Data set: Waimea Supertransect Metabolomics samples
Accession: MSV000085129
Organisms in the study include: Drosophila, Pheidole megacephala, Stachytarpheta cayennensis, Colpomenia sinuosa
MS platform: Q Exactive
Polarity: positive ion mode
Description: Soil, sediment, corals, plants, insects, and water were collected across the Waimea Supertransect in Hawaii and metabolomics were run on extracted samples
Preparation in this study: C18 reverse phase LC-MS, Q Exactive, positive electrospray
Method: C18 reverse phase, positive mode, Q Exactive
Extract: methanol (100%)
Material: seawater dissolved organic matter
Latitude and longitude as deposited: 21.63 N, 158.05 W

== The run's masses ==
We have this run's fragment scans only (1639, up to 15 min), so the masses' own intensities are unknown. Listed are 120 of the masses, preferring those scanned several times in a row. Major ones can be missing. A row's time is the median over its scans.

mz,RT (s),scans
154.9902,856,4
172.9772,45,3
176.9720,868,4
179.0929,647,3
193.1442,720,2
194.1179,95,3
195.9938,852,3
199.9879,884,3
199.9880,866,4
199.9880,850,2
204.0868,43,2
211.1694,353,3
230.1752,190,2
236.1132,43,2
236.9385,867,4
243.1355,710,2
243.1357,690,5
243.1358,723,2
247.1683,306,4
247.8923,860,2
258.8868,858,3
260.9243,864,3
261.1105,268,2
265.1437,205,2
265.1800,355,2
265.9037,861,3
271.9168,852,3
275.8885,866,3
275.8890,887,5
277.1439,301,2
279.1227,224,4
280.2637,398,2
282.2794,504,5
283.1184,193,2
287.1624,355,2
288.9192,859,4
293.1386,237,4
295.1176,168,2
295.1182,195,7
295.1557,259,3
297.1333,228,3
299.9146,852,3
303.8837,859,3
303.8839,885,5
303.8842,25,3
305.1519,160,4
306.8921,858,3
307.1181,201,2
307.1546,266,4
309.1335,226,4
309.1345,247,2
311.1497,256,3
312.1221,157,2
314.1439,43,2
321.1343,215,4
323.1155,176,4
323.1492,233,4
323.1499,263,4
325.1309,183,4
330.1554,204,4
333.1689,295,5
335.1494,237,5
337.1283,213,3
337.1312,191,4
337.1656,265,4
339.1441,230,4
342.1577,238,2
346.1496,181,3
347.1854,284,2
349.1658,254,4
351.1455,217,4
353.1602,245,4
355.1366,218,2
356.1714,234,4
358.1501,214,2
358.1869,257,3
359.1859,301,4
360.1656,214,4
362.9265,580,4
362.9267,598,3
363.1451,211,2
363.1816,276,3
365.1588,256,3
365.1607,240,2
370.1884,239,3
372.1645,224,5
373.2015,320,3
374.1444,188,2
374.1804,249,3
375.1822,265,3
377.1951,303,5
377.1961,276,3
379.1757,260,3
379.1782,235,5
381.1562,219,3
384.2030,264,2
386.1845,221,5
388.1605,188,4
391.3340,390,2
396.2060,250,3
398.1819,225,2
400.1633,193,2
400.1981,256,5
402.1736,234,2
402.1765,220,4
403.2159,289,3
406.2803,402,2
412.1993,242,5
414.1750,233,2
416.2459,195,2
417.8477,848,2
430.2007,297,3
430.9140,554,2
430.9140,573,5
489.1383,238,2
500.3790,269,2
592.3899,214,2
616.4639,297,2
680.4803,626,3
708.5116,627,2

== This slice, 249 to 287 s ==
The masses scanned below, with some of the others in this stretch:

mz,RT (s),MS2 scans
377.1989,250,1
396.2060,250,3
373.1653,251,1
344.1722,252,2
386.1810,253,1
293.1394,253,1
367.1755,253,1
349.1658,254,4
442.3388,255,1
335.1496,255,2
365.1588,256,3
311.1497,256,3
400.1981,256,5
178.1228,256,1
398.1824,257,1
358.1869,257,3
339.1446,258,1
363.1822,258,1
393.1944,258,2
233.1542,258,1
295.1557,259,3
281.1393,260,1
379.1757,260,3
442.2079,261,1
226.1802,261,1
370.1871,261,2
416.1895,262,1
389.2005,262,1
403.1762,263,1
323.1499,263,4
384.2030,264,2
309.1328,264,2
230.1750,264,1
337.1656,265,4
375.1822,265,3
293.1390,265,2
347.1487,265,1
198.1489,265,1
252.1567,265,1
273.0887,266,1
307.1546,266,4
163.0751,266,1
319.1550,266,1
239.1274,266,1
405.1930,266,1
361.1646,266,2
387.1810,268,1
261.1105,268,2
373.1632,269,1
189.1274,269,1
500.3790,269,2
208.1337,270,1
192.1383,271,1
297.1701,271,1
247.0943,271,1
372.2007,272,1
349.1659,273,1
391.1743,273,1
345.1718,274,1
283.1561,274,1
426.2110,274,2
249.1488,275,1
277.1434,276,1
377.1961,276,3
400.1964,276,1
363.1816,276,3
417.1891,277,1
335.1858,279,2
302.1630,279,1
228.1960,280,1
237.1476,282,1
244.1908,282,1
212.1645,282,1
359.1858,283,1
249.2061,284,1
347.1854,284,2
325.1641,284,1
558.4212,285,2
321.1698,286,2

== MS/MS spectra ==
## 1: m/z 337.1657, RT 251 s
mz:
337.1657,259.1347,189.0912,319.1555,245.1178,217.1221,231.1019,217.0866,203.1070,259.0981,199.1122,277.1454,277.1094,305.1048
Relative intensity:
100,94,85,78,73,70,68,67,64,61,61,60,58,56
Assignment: Ion C18H25O6+, likely [M+H]+ of C18H24O6; structure open. Estimated probability 0.94.
Fragment ions:
189.0912: C12H13O2+
199.1122: C14H15O+
203.1070: C13H15O2+
217.0866: C13H13O3+
217.1221: C14H17O2+
231.1019: C14H15O3+
245.1178: C15H17O3+ (loss of C3H8O3)
259.0981: C15H15O4+
259.1347: C16H19O3+ (loss of C2H6O3)
277.1094: C15H17O5+ (loss of C3H8O)
277.1454: C16H21O4+ (loss of C2H4O2)
319.1555: C18H23O5+ (loss of H2O)
337.1657: C18H25O6+ precursor

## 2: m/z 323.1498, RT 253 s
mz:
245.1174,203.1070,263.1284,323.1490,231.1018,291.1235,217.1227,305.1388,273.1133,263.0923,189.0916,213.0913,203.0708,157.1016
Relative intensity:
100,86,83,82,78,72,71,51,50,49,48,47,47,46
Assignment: Composition C17H23O6+; not identified further. Estimated probability 1.00.
Fragment ions:
157.1016: C12H13+
189.0916: C12H13O2+
203.0708: C12H11O3+
203.1070: C13H15O2+
213.0913: C14H13O2+
217.1227: C14H17O2+
231.1018: C14H15O3+ (loss of C3H8O3)
245.1174: C15H17O3+ (loss of C2H6O3)
263.0923: C14H15O5+ (loss of C3H8O)
263.1284: C15H19O4+ (loss of C2H4O2)
273.1133: C16H17O4+
291.1235: C16H19O5+ (loss of CH4O)
305.1388: C17H21O5+ (loss of H2O)
323.1490: C17H23O6+ precursor

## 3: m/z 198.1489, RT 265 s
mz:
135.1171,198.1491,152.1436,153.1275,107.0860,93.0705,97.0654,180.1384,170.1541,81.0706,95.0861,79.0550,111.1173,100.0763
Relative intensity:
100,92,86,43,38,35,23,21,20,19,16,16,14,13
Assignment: Composition C11H20NO2+; not identified further. Estimated probability 1.00.
Fragment ions:
79.0550: C6H7+
81.0706: C6H9+
93.0705: C7H9+
95.0861: C7H11+
97.0654: C6H9O+
100.0763: C5H10NO+ (loss of C6H10O)
107.0860: C8H11+ (loss of C3H9NO2)
111.1173: C8H15+ (loss of C3H5NO2)
135.1171: C10H15+ (loss of CH5NO2)
152.1436: C10H18N+ (loss of CH2O2)
153.1275: C10H17O+ (loss of CH3NO)
170.1541: C10H20NO+ (loss of CO)
180.1384: C11H18NO+ (loss of H2O)
198.1491: C11H20NO2+ precursor

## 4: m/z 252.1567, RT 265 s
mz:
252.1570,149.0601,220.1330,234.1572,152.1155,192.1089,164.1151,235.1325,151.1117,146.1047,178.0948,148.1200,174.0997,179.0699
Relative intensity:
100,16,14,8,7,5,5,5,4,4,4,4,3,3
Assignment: Composition C12H23NNaO3+; not identified further. Another ion of the same compound would help confirm this.

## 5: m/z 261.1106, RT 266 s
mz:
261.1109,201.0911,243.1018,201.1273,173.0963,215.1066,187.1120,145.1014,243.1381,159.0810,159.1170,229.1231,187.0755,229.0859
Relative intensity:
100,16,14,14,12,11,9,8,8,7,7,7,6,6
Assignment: Ion formula probably C13H18NaO4+. Estimated probability 0.60.
Fragment ions:
145.1014: C11H13+
159.0810: C11H11O+
159.1170: C12H15+
173.0963: C12H13O+
187.0755: C12H11O2+
187.1120: C13H15O+
201.0911: C13H13O2+
261.1109: C13H18NaO4+ precursor

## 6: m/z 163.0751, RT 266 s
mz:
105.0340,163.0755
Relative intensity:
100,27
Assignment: Composition C10H11O2+; not identified further. Estimated probability 1.00.
Fragment ions:
105.0340: C7H5O+ (loss of C3H6O)
163.0755: C10H11O2+ precursor

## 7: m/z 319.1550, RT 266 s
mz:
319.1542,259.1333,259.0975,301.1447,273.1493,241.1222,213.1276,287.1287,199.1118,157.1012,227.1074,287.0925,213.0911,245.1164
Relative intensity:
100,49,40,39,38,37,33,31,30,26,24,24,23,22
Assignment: This mass peaks at the same time as that of scan 1, and the two masses fit one molecule, C18H24O6, as [M+H]+ there and [M+H-H2O]+ here. The ion is then C18H23O5+.
Fragment ions:
157.1012: C12H13+
199.1118: C14H15O+
213.0911: C14H13O2+
213.1276: C15H17O+
227.1074: C15H15O2+ (loss of C3H8O3)
241.1222: C16H17O2+ (loss of C2H6O3)
259.0975: C15H15O4+ (loss of C3H8O)
259.1333: C16H19O3+ (loss of C2H4O2)
273.1493: C17H21O3+ (loss of CH2O2)
287.1287: C17H19O4+ (loss of CH4O)
301.1447: C18H21O4+ (loss of H2O)
319.1542: C18H23O5+ precursor

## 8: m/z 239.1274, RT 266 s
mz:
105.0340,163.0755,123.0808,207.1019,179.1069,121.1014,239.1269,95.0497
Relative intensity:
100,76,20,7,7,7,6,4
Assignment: Ion C13H19O4+, likely [M+H]+ of C13H18O4; structure open. Estimated probability 0.88. Likely class: Benzene and substituted derivatives.
Fragment ions:
95.0497: C6H7O+
105.0340: C7H5O+
121.1014: C9H13+
123.0808: C8H11O+
163.0755: C10H11O2+ (loss of C3H8O2)
179.1069: C11H15O2+ (loss of C2H4O2)
207.1019: C12H15O3+ (loss of CH4O)
239.1269: C13H19O4+ precursor

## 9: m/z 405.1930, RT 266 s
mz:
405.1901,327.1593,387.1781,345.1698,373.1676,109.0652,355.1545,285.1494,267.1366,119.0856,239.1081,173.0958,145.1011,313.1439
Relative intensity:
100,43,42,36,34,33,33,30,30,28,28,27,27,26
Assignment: Ion C22H29O7+, likely [M+H]+ of C22H28O7; structure open. Estimated probability 0.74. Likely class: Prenol lipids. This scan alone may not settle the call.
Possible structures for C22H28O7 [M+H]+ (probability):
COC(=O)C1CC(OC)C(=O)C2C1(C)CCC1C(=O)OC(c3ccoc3)CC12C, p=4%
COC1=CC(C)C2CC3OC(=O)CC4(O)C(C)=C(OC)C(=O)C(C2(C)C1=O)C34C, p=4%
COC1=CC(C)C2CC3OC(=O)C(O)C4C(C)=C(OC)C(=O)C(C2(C)C1=O)C34C, p=3%
COC1=CC(C)C2CC3OC(=O)CC4C(CO)=C(OC)C(=O)C(C2(C)C1=O)C34C, p=3%
other, p=86%
Fragment ions:
109.0652: C7H9O+
119.0856: C9H11+
145.1011: C11H13+
239.1081: C16H15O2+
285.1494: C18H21O3+
313.1439: C19H21O4+ (loss of C3H8O3)
327.1593: C20H23O4+ (loss of C2H6O3)
345.1698: C20H25O5+ (loss of C2H4O2)
355.1545: C21H23O5+
373.1676: C21H25O6+ (loss of CH4O)
405.1901: C22H29O7+ precursor

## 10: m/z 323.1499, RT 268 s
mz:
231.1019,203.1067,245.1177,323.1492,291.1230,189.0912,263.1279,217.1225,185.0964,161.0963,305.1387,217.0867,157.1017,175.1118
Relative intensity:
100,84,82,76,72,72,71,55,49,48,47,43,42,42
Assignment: Ion C17H23O6+, likely [M+H]+ of C17H22O6; structure open. Estimated probability 0.87.
Fragment ions:
157.1017: C12H13+
161.0963: C11H13O+
175.1118: C12H15O+
185.0964: C13H13O+
189.0912: C12H13O2+
203.1067: C13H15O2+
217.0867: C13H13O3+
217.1225: C14H17O2+
231.1019: C14H15O3+ (loss of C3H8O3)
245.1177: C15H17O3+ (loss of C2H6O3)
263.1279: C15H19O4+ (loss of C2H4O2)
291.1230: C16H19O5+ (loss of CH4O)
305.1387: C17H21O5+ (loss of H2O)
323.1492: C17H23O6+ precursor

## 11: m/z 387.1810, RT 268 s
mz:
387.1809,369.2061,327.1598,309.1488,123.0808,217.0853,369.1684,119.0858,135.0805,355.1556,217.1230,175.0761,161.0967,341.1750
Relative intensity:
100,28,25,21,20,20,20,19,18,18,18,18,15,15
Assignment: Comes out with scan 9, and the two masses fit one molecule, C22H28O7, as [M+H]+ there and [M+H-H2O]+ here. The ion is then C22H27O6+.
Fragment ions:
119.0858: C9H11+
123.0808: C8H11O+
135.0805: C9H11O+
161.0967: C11H13O+
175.0761: C11H11O2+
217.1230: C14H17O2+
309.1488: C20H21O3+ (loss of C2H6O3)
327.1598: C20H23O4+ (loss of C2H4O2)
341.1750: C21H25O4+ (loss of CH2O2)
355.1556: C21H23O5+ (loss of CH4O)
387.1809: C22H27O6+ precursor

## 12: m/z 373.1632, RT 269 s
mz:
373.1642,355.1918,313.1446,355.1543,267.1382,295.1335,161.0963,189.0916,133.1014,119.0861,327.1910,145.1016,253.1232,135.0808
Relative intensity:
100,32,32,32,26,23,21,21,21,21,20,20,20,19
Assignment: Ion formula probably C21H25O6+. This scan alone may not settle the call. Estimated probability 0.82.
Fragment ions:
119.0861: C9H11+
133.1014: C10H13+
135.0808: C9H11O+
145.1016: C11H13+
161.0963: C11H13O+
189.0916: C12H13O2+
253.1232: C17H17O2+
267.1382: C18H19O2+
295.1335: C19H19O3+ (loss of C2H6O3)
313.1446: C19H21O4+ (loss of C2H4O2)
355.1543: C21H23O5+ (loss of H2O)
373.1642: C21H25O6+ precursor

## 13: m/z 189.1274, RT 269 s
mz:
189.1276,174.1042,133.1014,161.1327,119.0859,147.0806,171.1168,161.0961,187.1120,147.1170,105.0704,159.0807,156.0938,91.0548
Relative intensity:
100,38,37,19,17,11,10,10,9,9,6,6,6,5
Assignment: Composition C13H17O+; not identified further. Estimated probability 1.00.
Fragment ions:
91.0548: C7H7+ (loss of C6H10O)
105.0704: C8H9+ (loss of C5H8O)
119.0859: C9H11+ (loss of C4H6O)
133.1014: C10H13+ (loss of C3H4O)
147.0806: C10H11O+ (loss of C3H6)
147.1170: C11H15+ (loss of C2H2O)
156.0938: C12H12+•
159.0807: C11H11O+ (loss of C2H6)
161.0961: C11H13O+ (loss of C2H4)
161.1327: C12H17+ (loss of CO)
171.1168: C13H15+ (loss of H2O)
174.1042: C12H14O+•
189.1276: C13H17O+ precursor

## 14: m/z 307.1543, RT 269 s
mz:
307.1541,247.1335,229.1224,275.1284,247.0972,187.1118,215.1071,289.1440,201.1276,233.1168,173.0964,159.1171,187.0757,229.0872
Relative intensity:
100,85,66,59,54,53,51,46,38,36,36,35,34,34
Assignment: Composition C17H23O5+; not identified further. Estimated probability 1.00.
Fragment ions:
159.1171: C12H15+
173.0964: C12H13O+
187.0757: C12H11O2+
187.1118: C13H15O+
201.1276: C14H17O+
215.1071: C14H15O2+ (loss of C3H8O3)
229.0872: C14H13O3+
229.1224: C15H17O2+ (loss of C2H6O3)
247.0972: C14H15O4+ (loss of C3H8O)
247.1335: C15H19O3+ (loss of C2H4O2)
275.1284: C16H19O4+ (loss of CH4O)
289.1440: C17H21O4+ (loss of H2O)
307.1541: C17H23O5+ precursor

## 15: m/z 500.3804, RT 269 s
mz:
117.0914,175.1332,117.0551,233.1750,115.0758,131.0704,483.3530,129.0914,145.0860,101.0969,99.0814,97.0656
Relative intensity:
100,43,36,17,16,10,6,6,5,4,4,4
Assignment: Tentatively PPG (8), CC(O)COC(C)COC(C)COC(C)COC(C)COC(C)COC(C)COC(C)CO or a related isomer (C24H50O9, [M+NH4]+). Estimated probability 0.70.
Possible structures for C24H50O9 [M+NH4]+ (probability):
PPG (8), CC(O)COC(C)COC(C)COC(C)COC(C)COC(C)COC(C)COC(C)CO, p=18%
other, p=82%
Fragment ions:
97.0656: C6H9O+
99.0814: C6H11O+
101.0969: C6H13O+
115.0758: C6H11O2+
117.0551: C5H9O3+
117.0914: C6H13O2+
129.0914: C7H13O2+
131.0704: C6H11O3+
145.0860: C7H13O3+
175.1332: C9H19O3+
233.1750: C12H25O4+
483.3530: C24H51O9+ (loss of NH3)

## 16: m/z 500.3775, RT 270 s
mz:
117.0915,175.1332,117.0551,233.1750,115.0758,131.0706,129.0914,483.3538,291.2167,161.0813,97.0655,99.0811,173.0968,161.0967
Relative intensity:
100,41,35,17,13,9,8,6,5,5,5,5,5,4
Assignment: Tentatively PPG (8), CC(O)COC(C)COC(C)COC(C)COC(C)COC(C)COC(C)COC(C)CO or a related isomer (C24H50O9, [M+NH4]+). Estimated probability 0.69.
Possible structures for C24H50O9 [M+NH4]+ (probability):
PPG (8), CC(O)COC(C)COC(C)COC(C)COC(C)COC(C)COC(C)COC(C)CO, p=17%
other, p=83%
Fragment ions:
97.0655: C6H9O+
99.0811: C6H11O+
115.0758: C6H11O2+
117.0551: C5H9O3+
117.0915: C6H13O2+
129.0914: C7H13O2+
131.0706: C6H11O3+
161.0813: C7H13O4+
161.0967: C11H13O+
173.0968: C12H13O+
175.1332: C9H19O3+
233.1750: C12H25O4+
483.3538: C24H51O9+ (loss of NH3)

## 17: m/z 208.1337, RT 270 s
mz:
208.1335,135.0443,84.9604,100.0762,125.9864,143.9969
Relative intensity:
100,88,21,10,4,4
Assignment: Composition C12H18NO2+; not identified further. Estimated probability 1.00. Likely class: Benzene and substituted derivatives.
Fragment ions:
100.0762: C5H10NO+
135.0443: C8H7O2+ (loss of C4H11N)
208.1335: C12H18NO2+ precursor

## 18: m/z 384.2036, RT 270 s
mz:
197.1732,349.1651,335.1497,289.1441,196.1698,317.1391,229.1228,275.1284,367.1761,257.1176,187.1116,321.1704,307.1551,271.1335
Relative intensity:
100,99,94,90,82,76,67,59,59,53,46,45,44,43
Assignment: Reads as metal adduct ion. Estimated probability 0.76.

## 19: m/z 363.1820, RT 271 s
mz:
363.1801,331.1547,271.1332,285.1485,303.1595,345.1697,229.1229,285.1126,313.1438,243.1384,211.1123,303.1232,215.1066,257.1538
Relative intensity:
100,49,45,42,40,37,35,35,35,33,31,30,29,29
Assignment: Ion C20H27O6+, likely [M+H]+ of C20H26O6; structure open. Estimated probability 0.89.
Fragment ions:
211.1123: C15H15O+
215.1066: C14H15O2+
229.1229: C15H17O2+
243.1384: C16H19O2+
257.1538: C17H21O2+
271.1332: C17H19O3+ (loss of C3H8O3)
285.1126: C17H17O4+
285.1485: C18H21O3+ (loss of C2H6O3)
303.1232: C17H19O5+ (loss of C3H8O)
303.1595: C18H23O4+ (loss of C2H4O2)
313.1438: C19H21O4+
331.1547: C19H23O5+ (loss of CH4O)
345.1697: C20H25O5+ (loss of H2O)
363.1801: C20H27O6+ precursor

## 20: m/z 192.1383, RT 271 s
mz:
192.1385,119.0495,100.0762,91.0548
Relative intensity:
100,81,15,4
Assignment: [M+H]+ of C12H17NO: DEET, CCN(CC)C(=O)c1cccc(C)c1. Estimated probability 0.94. Likely class: Benzene and substituted derivatives.
Possible structures for C12H17NO [M+H]+ (probability):
DEET, CCN(CC)C(=O)c1cccc(C)c1, p=94%
other, p=6%
Fragment ions:
91.0548: C7H7+ (*c1cccc(C)c1)
100.0762: C5H10NO+ (*C(=O)N(CC)CC)
119.0495: C8H7O+ (*C(=O)c1cccc(C)c1)
192.1385: C12H18NO+ precursor

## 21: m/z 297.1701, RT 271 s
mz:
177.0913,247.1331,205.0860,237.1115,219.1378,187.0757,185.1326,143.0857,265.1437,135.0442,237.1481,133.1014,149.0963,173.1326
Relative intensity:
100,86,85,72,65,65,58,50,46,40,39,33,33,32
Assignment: Composition C16H25O5+; not identified further. Estimated probability 1.00.
Fragment ions:
133.1014: C10H13+
135.0442: C8H7O2+
143.0857: C11H11+
149.0963: C10H13O+
173.1326: C13H17+
177.0913: C11H13O2+
185.1326: C14H17+
219.1378: C14H19O2+ (loss of C2H6O3)
247.1331: C15H19O3+
265.1437: C15H21O4+ (loss of CH4O)

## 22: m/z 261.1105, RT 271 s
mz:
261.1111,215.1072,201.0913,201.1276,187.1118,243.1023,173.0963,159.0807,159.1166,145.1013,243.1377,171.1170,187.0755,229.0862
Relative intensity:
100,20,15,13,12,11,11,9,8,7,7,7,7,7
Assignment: Ion formula probably C13H18NaO4+. Estimated probability 0.60.
Fragment ions:
145.1013: C11H13+
159.0807: C11H11O+
159.1166: C12H15+
173.0963: C12H13O+
187.0755: C12H11O2+
187.1118: C13H15O+
201.0913: C13H13O2+
261.1111: C13H18NaO4+ precursor

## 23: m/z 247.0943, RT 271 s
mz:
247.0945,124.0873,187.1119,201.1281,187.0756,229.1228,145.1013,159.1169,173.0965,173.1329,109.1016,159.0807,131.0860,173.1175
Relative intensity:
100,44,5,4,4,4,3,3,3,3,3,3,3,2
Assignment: Ion C12H16NaO4+, likely [M+Na]+ of C12H16O4; structure open. Estimated probability 0.84.
Fragment ions:
109.1016: C8H13+
131.0860: C10H11+
145.1013: C11H13+
159.0807: C11H11O+
173.0965: C12H13O+
187.0756: C12H11O2+
247.0945: C12H16NaO4+ precursor

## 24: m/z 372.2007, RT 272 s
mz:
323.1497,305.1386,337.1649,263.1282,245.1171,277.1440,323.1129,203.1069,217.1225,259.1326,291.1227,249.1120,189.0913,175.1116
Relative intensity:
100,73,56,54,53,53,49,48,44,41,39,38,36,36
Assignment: Ion C18H30NO7+, likely [M+NH4]+ of C18H26O7; structure open. Estimated probability 0.98. Likely class: Prenol lipids.
Fragment ions:
175.1116: C12H15O+
189.0913: C12H13O2+
203.1069: C13H15O2+
245.1171: C15H17O3+
263.1282: C15H19O4+
277.1440: C16H21O4+
291.1227: C16H19O5+
305.1386: C17H21O5+
323.1497: C17H23O6+
337.1649: C18H25O6+ (loss of H2O + NH3)

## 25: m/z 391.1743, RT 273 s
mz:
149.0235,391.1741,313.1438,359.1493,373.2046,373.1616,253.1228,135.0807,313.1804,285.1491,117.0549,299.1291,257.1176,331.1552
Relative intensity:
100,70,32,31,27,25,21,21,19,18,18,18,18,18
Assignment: Ranked ion formulas (unconfirmed): C21H27O7+, score 0.64. If right, neutral C21H26O7, [M+H]+. Under C21H27O7+: assigned ions: 359.1493 C20H23O6+, 331.1552 C19H23O5+, 313.1804 C20H25O3+, 313.1438 C19H21O4+, 299.1291 C18H19O4+, 285.1491 C18H21O3+, 257.1176 C16H17O3+, 253.1228 C17H17O2+, 149.0235 C8H5O3+, 135.0807 C9H11O+, 117.0549 C5H9O3+. Losses from the precursor: CH4O to 359.1493, C2H4O2 to 331.1552.

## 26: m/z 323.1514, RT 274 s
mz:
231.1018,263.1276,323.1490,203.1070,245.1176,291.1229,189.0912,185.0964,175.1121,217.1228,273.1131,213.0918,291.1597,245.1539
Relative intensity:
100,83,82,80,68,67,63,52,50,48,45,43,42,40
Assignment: Ion C17H23O6+, likely [M+H]+ of C17H22O6; structure open. Estimated probability 0.88.
Fragment ions:
175.1121: C12H15O+
185.0964: C13H13O+
189.0912: C12H13O2+
203.1070: C13H15O2+
213.0918: C14H13O2+
217.1228: C14H17O2+
231.1018: C14H15O3+ (loss of C3H8O3)
245.1176: C15H17O3+ (loss of C2H6O3)
245.1539: C16H21O2+ (loss of CH2O4)
273.1131: C16H17O4+
291.1229: C16H19O5+ (loss of CH4O)
323.1490: C17H23O6+ precursor

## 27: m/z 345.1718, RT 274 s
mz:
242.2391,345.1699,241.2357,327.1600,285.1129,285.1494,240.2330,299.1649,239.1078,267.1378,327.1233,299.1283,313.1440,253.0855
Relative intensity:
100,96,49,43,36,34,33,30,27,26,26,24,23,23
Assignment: Appears at about the same time as scan 19, and together they fit one molecule, C20H26O6, as [M+H]+ there and [M+H-H2O]+ here. The ion is then C20H25O5+.
Fragment ions:
239.1078: C16H15O2+
267.1378: C18H19O2+ (loss of C2H6O3)
285.1129: C17H17O4+ (loss of C3H8O)
285.1494: C18H21O3+ (loss of C2H4O2)
299.1283: C18H19O4+ (loss of C2H6O)
299.1649: C19H23O3+ (loss of CH2O2)
313.1440: C19H21O4+ (loss of CH4O)
327.1600: C20H23O4+ (loss of H2O)
345.1699: C20H25O5+ precursor

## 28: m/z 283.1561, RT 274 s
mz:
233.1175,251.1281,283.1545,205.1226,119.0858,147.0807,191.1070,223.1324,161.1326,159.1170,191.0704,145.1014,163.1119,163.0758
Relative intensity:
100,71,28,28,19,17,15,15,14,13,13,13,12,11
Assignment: Ion C15H23O5+, likely [M+H]+ of C15H22O5; structure open. Estimated probability 0.91.
Fragment ions:
119.0858: C9H11+
145.1014: C11H13+
147.0807: C10H11O+
159.1170: C12H15+
161.1326: C12H17+
163.0758: C10H11O2+
163.1119: C11H15O+
191.1070: C12H15O2+ (loss of C3H8O3)
205.1226: C13H17O2+ (loss of C2H6O3)
233.1175: C14H17O3+
251.1281: C14H19O4+ (loss of CH4O)
283.1545: C15H23O5+ precursor

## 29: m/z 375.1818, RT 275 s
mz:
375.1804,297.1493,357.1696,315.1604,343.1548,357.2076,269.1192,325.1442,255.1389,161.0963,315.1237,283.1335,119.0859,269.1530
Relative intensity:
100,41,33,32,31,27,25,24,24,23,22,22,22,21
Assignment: Composition C21H27O6+; not identified further. Estimated probability 1.00.
Fragment ions:
119.0859: C9H11+
161.0963: C11H13O+
255.1389: C17H19O2+
269.1192: C17H17O3+
283.1335: C18H19O3+ (loss of C3H8O3)
297.1493: C19H21O3+ (loss of C2H6O3)
315.1237: C18H19O5+ (loss of C3H8O)
315.1604: C19H23O4+ (loss of C2H4O2)
325.1442: C20H21O4+
343.1548: C20H23O5+ (loss of CH4O)
357.1696: C21H25O5+ (loss of H2O)
375.1804: C21H27O6+ precursor

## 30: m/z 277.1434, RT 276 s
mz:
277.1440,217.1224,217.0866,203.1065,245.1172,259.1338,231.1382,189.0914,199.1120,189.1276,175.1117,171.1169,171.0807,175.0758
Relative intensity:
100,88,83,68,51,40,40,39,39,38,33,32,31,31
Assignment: Composition C16H21O4+; not identified further. Estimated probability 1.00.
Fragment ions:
171.0807: C12H11O+
171.1169: C13H15+
175.0758: C11H11O2+
175.1117: C12H15O+
189.0914: C12H13O2+ (loss of C4H8O2)
189.1276: C13H17O+ (loss of C3H4O3)
199.1120: C14H15O+ (loss of C2H6O3)
203.1065: C13H15O2+ (loss of C3H6O2)
217.0866: C13H13O3+ (loss of C3H8O)
217.1224: C14H17O2+ (loss of C2H4O2)
231.1382: C15H19O2+ (loss of CH2O2)
245.1172: C15H17O3+ (loss of CH4O)
259.1338: C16H19O3+ (loss of H2O)
277.1440: C16H21O4+ precursor

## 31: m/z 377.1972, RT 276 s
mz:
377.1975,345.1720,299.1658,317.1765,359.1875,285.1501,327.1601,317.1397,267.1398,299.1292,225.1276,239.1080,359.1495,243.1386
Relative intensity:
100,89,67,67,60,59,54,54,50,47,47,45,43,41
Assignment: Ion C21H29O6+, likely [M+H]+ of C21H28O6; structure open. Estimated probability 0.86.
Fragment ions:
225.1276: C16H17O+
243.1386: C16H19O2+
267.1398: C18H19O2+
285.1501: C18H21O3+ (loss of C3H8O3)
299.1292: C18H19O4+
299.1658: C19H23O3+ (loss of C2H6O3)
317.1397: C18H21O5+ (loss of C3H8O)
317.1765: C19H25O4+ (loss of C2H4O2)
327.1601: C20H23O4+
345.1720: C20H25O5+ (loss of CH4O)
359.1875: C21H27O5+ (loss of H2O)
377.1975: C21H29O6+ precursor

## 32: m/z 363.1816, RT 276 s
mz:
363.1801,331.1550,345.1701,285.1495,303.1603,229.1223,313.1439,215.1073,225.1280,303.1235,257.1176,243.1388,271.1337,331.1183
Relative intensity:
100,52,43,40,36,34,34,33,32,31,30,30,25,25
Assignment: Ion C20H27O6+, likely [M+H]+ of C20H26O6; structure open. Estimated probability 0.88.
Fragment ions:
215.1073: C14H15O2+
225.1280: C16H17O+
229.1223: C15H17O2+
243.1388: C16H19O2+
257.1176: C16H17O3+
271.1337: C17H19O3+ (loss of C3H8O3)
285.1495: C18H21O3+ (loss of C2H6O3)
303.1235: C17H19O5+ (loss of C3H8O)
303.1603: C18H23O4+ (loss of C2H4O2)
313.1439: C19H21O4+
331.1550: C19H23O5+ (loss of CH4O)
345.1701: C20H25O5+ (loss of H2O)
363.1801: C20H27O6+ precursor

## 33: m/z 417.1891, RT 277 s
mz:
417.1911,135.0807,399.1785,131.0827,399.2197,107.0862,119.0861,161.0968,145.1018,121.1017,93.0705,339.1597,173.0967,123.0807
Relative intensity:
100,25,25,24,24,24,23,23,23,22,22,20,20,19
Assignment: Ion formula probably C21H30NaO7+. Estimated probability 0.84.
Fragment ions:
93.0705: C7H9+
107.0862: C8H11+
119.0861: C9H11+
121.1017: C9H13+
123.0807: C8H11O+
135.0807: C9H11O+
145.1018: C11H13+
161.0968: C11H13O+
173.0967: C12H13O+
399.1785: C21H28NaO6+ (loss of H2O)
417.1911: C21H30NaO7+ precursor

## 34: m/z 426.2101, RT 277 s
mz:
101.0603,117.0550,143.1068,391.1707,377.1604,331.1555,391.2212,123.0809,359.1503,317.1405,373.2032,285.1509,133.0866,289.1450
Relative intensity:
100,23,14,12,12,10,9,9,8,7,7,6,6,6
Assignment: Ion C21H32NO8+, likely [M+NH4]+ of C21H28O8; structure open. Estimated probability 0.93.
Fragment ions:
101.0603: C5H9O2+
117.0550: C5H9O3+
123.0809: C8H11O+
133.0866: C6H13O3+
143.1068: C8H15O2+
285.1509: C18H21O3+
289.1450: C17H21O4+
317.1405: C18H21O5+
331.1555: C19H23O5+
359.1503: C20H23O6+
377.1604: C20H25O7+

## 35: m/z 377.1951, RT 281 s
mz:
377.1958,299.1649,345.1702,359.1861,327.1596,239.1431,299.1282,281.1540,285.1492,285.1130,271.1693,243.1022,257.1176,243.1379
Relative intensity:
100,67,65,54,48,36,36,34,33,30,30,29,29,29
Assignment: Ion C21H29O6+, likely [M+H]+ of C21H28O6; structure open. Estimated probability 0.86.
Fragment ions:
239.1431: C17H19O+
243.1022: C15H15O3+
243.1379: C16H19O2+
257.1176: C16H17O3+
271.1693: C18H23O2+
281.1540: C19H21O2+
285.1492: C18H21O3+ (loss of C3H8O3)
299.1282: C18H19O4+
299.1649: C19H23O3+ (loss of C2H6O3)
327.1596: C20H23O4+
345.1702: C20H25O5+ (loss of CH4O)
359.1861: C21H27O5+ (loss of H2O)
377.1958: C21H29O6+ precursor

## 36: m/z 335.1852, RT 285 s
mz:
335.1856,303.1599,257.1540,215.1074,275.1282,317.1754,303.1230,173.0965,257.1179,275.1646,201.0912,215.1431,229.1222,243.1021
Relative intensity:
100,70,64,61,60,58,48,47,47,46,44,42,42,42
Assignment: Composition C19H27O5+; not identified further. Estimated probability 1.00.
Fragment ions:
173.0965: C12H13O+
201.0912: C13H13O2+
215.1074: C14H15O2+
215.1431: C15H19O+
229.1222: C15H17O2+
257.1179: C16H17O3+
257.1540: C17H21O2+ (loss of C2H6O3)
275.1282: C16H19O4+ (loss of C3H8O)
275.1646: C17H23O3+ (loss of C2H4O2)
303.1599: C18H23O4+ (loss of CH4O)
317.1754: C19H25O4+ (loss of H2O)
335.1856: C19H27O5+ precursor

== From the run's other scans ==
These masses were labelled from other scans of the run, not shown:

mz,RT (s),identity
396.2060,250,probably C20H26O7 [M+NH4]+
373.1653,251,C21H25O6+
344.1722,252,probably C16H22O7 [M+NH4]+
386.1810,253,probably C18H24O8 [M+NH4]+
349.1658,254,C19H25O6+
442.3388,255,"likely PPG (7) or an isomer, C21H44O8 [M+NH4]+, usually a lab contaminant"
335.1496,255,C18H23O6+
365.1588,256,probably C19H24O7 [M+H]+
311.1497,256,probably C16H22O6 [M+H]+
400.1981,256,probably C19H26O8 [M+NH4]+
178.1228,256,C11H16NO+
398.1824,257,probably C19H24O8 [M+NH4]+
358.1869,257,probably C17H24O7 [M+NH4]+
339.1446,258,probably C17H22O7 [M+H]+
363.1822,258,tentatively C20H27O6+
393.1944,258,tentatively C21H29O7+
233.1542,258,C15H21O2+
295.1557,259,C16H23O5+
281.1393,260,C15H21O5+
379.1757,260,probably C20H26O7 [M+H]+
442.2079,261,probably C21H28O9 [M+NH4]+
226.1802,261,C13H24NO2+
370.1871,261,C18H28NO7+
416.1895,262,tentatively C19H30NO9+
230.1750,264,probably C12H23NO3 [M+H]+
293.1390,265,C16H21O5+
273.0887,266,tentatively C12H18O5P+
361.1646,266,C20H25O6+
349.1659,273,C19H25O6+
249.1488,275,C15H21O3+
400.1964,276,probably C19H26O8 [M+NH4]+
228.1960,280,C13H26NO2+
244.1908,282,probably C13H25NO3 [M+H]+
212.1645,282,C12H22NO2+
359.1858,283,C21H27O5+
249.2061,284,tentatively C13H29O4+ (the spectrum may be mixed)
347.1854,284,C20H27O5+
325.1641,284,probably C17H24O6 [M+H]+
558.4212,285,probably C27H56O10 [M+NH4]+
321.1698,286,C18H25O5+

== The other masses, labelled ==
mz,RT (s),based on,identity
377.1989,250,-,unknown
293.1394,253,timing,probably [M+H-H2O]+ of the molecule that gives 311.1497 (C16H22O6)
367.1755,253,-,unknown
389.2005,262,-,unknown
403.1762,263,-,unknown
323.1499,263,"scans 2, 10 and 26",probably C17H22O6 [M+H]+
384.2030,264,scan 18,probably a metal adduct ion
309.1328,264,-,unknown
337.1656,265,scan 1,probably C18H24O6 [M+H]+
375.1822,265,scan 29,C21H27O6+
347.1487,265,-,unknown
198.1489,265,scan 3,C11H20NO2+
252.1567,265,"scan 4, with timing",probably [M+Na]+ of the molecule that gives 230.1750 (C12H23NO3)
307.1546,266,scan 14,C17H23O5+
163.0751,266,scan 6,C10H11O2+
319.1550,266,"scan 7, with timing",probably [M+H-H2O]+ of the molecule that gives 337.1656 (C18H24O6)
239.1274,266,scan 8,probably C13H18O4 [M+H]+
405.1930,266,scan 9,probably C22H28O7 [M+H]+
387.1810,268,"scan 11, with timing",probably [M+H-H2O]+ of the molecule that gives 405.1930 (C22H28O7)
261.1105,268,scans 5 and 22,tentatively C13H18NaO4+
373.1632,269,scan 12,tentatively C21H25O6+
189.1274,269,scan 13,C13H17O+
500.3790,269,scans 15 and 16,"tentatively PPG (8) or an isomer, C24H50O9 [M+NH4]+, usually a lab contaminant"
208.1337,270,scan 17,C12H18NO2+
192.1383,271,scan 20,"DEET, C12H17NO [M+H]+"
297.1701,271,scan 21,C16H25O5+
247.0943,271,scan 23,probably C12H16O4 [M+Na]+
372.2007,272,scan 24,probably C18H26O7 [M+NH4]+
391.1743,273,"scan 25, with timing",probably [M+H-H2O]+ of the molecule that gives 426.2110 (C21H28O8)
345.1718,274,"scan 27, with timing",probably [M+H-H2O]+ of the molecule that gives 363.1816 (C20H26O6)
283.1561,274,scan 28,probably C15H22O5 [M+H]+
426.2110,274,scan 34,probably C21H28O8 [M+NH4]+
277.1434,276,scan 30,C16H21O4+
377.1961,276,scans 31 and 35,probably C21H28O6 [M+H]+
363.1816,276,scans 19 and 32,probably C20H26O6 [M+H]+
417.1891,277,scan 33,tentatively C21H30NaO7+
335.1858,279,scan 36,C19H27O5+
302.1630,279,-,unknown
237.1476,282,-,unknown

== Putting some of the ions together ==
- At 256 s, 2 masses probably come from one molecule, C16H22O6: 311.1497 [M+H]+ and 293.1394 [M+H-H2O]+.
- At 264 s, 2 masses probably come from one molecule, C12H23NO3: 230.1750 [M+H]+ and 252.1567 [M+Na]+.
- At 265 s, 2 masses probably come from one molecule, C18H24O6: 337.1656 [M+H]+ and 319.1550 [M+H-H2O]+.
- At 266 s, 2 masses probably come from one molecule, C22H28O7: 405.1930 [M+H]+ and 387.1810 [M+H-H2O]+.
- At 274 s, 2 masses probably come from one molecule, C21H28O8: 426.2110 [M+NH4]+ and 391.1743 [M+H-H2O]+.
- At 276 s, 2 masses probably come from one molecule, C20H26O6: 363.1816 [M+H]+ and 345.1718 [M+H-H2O]+.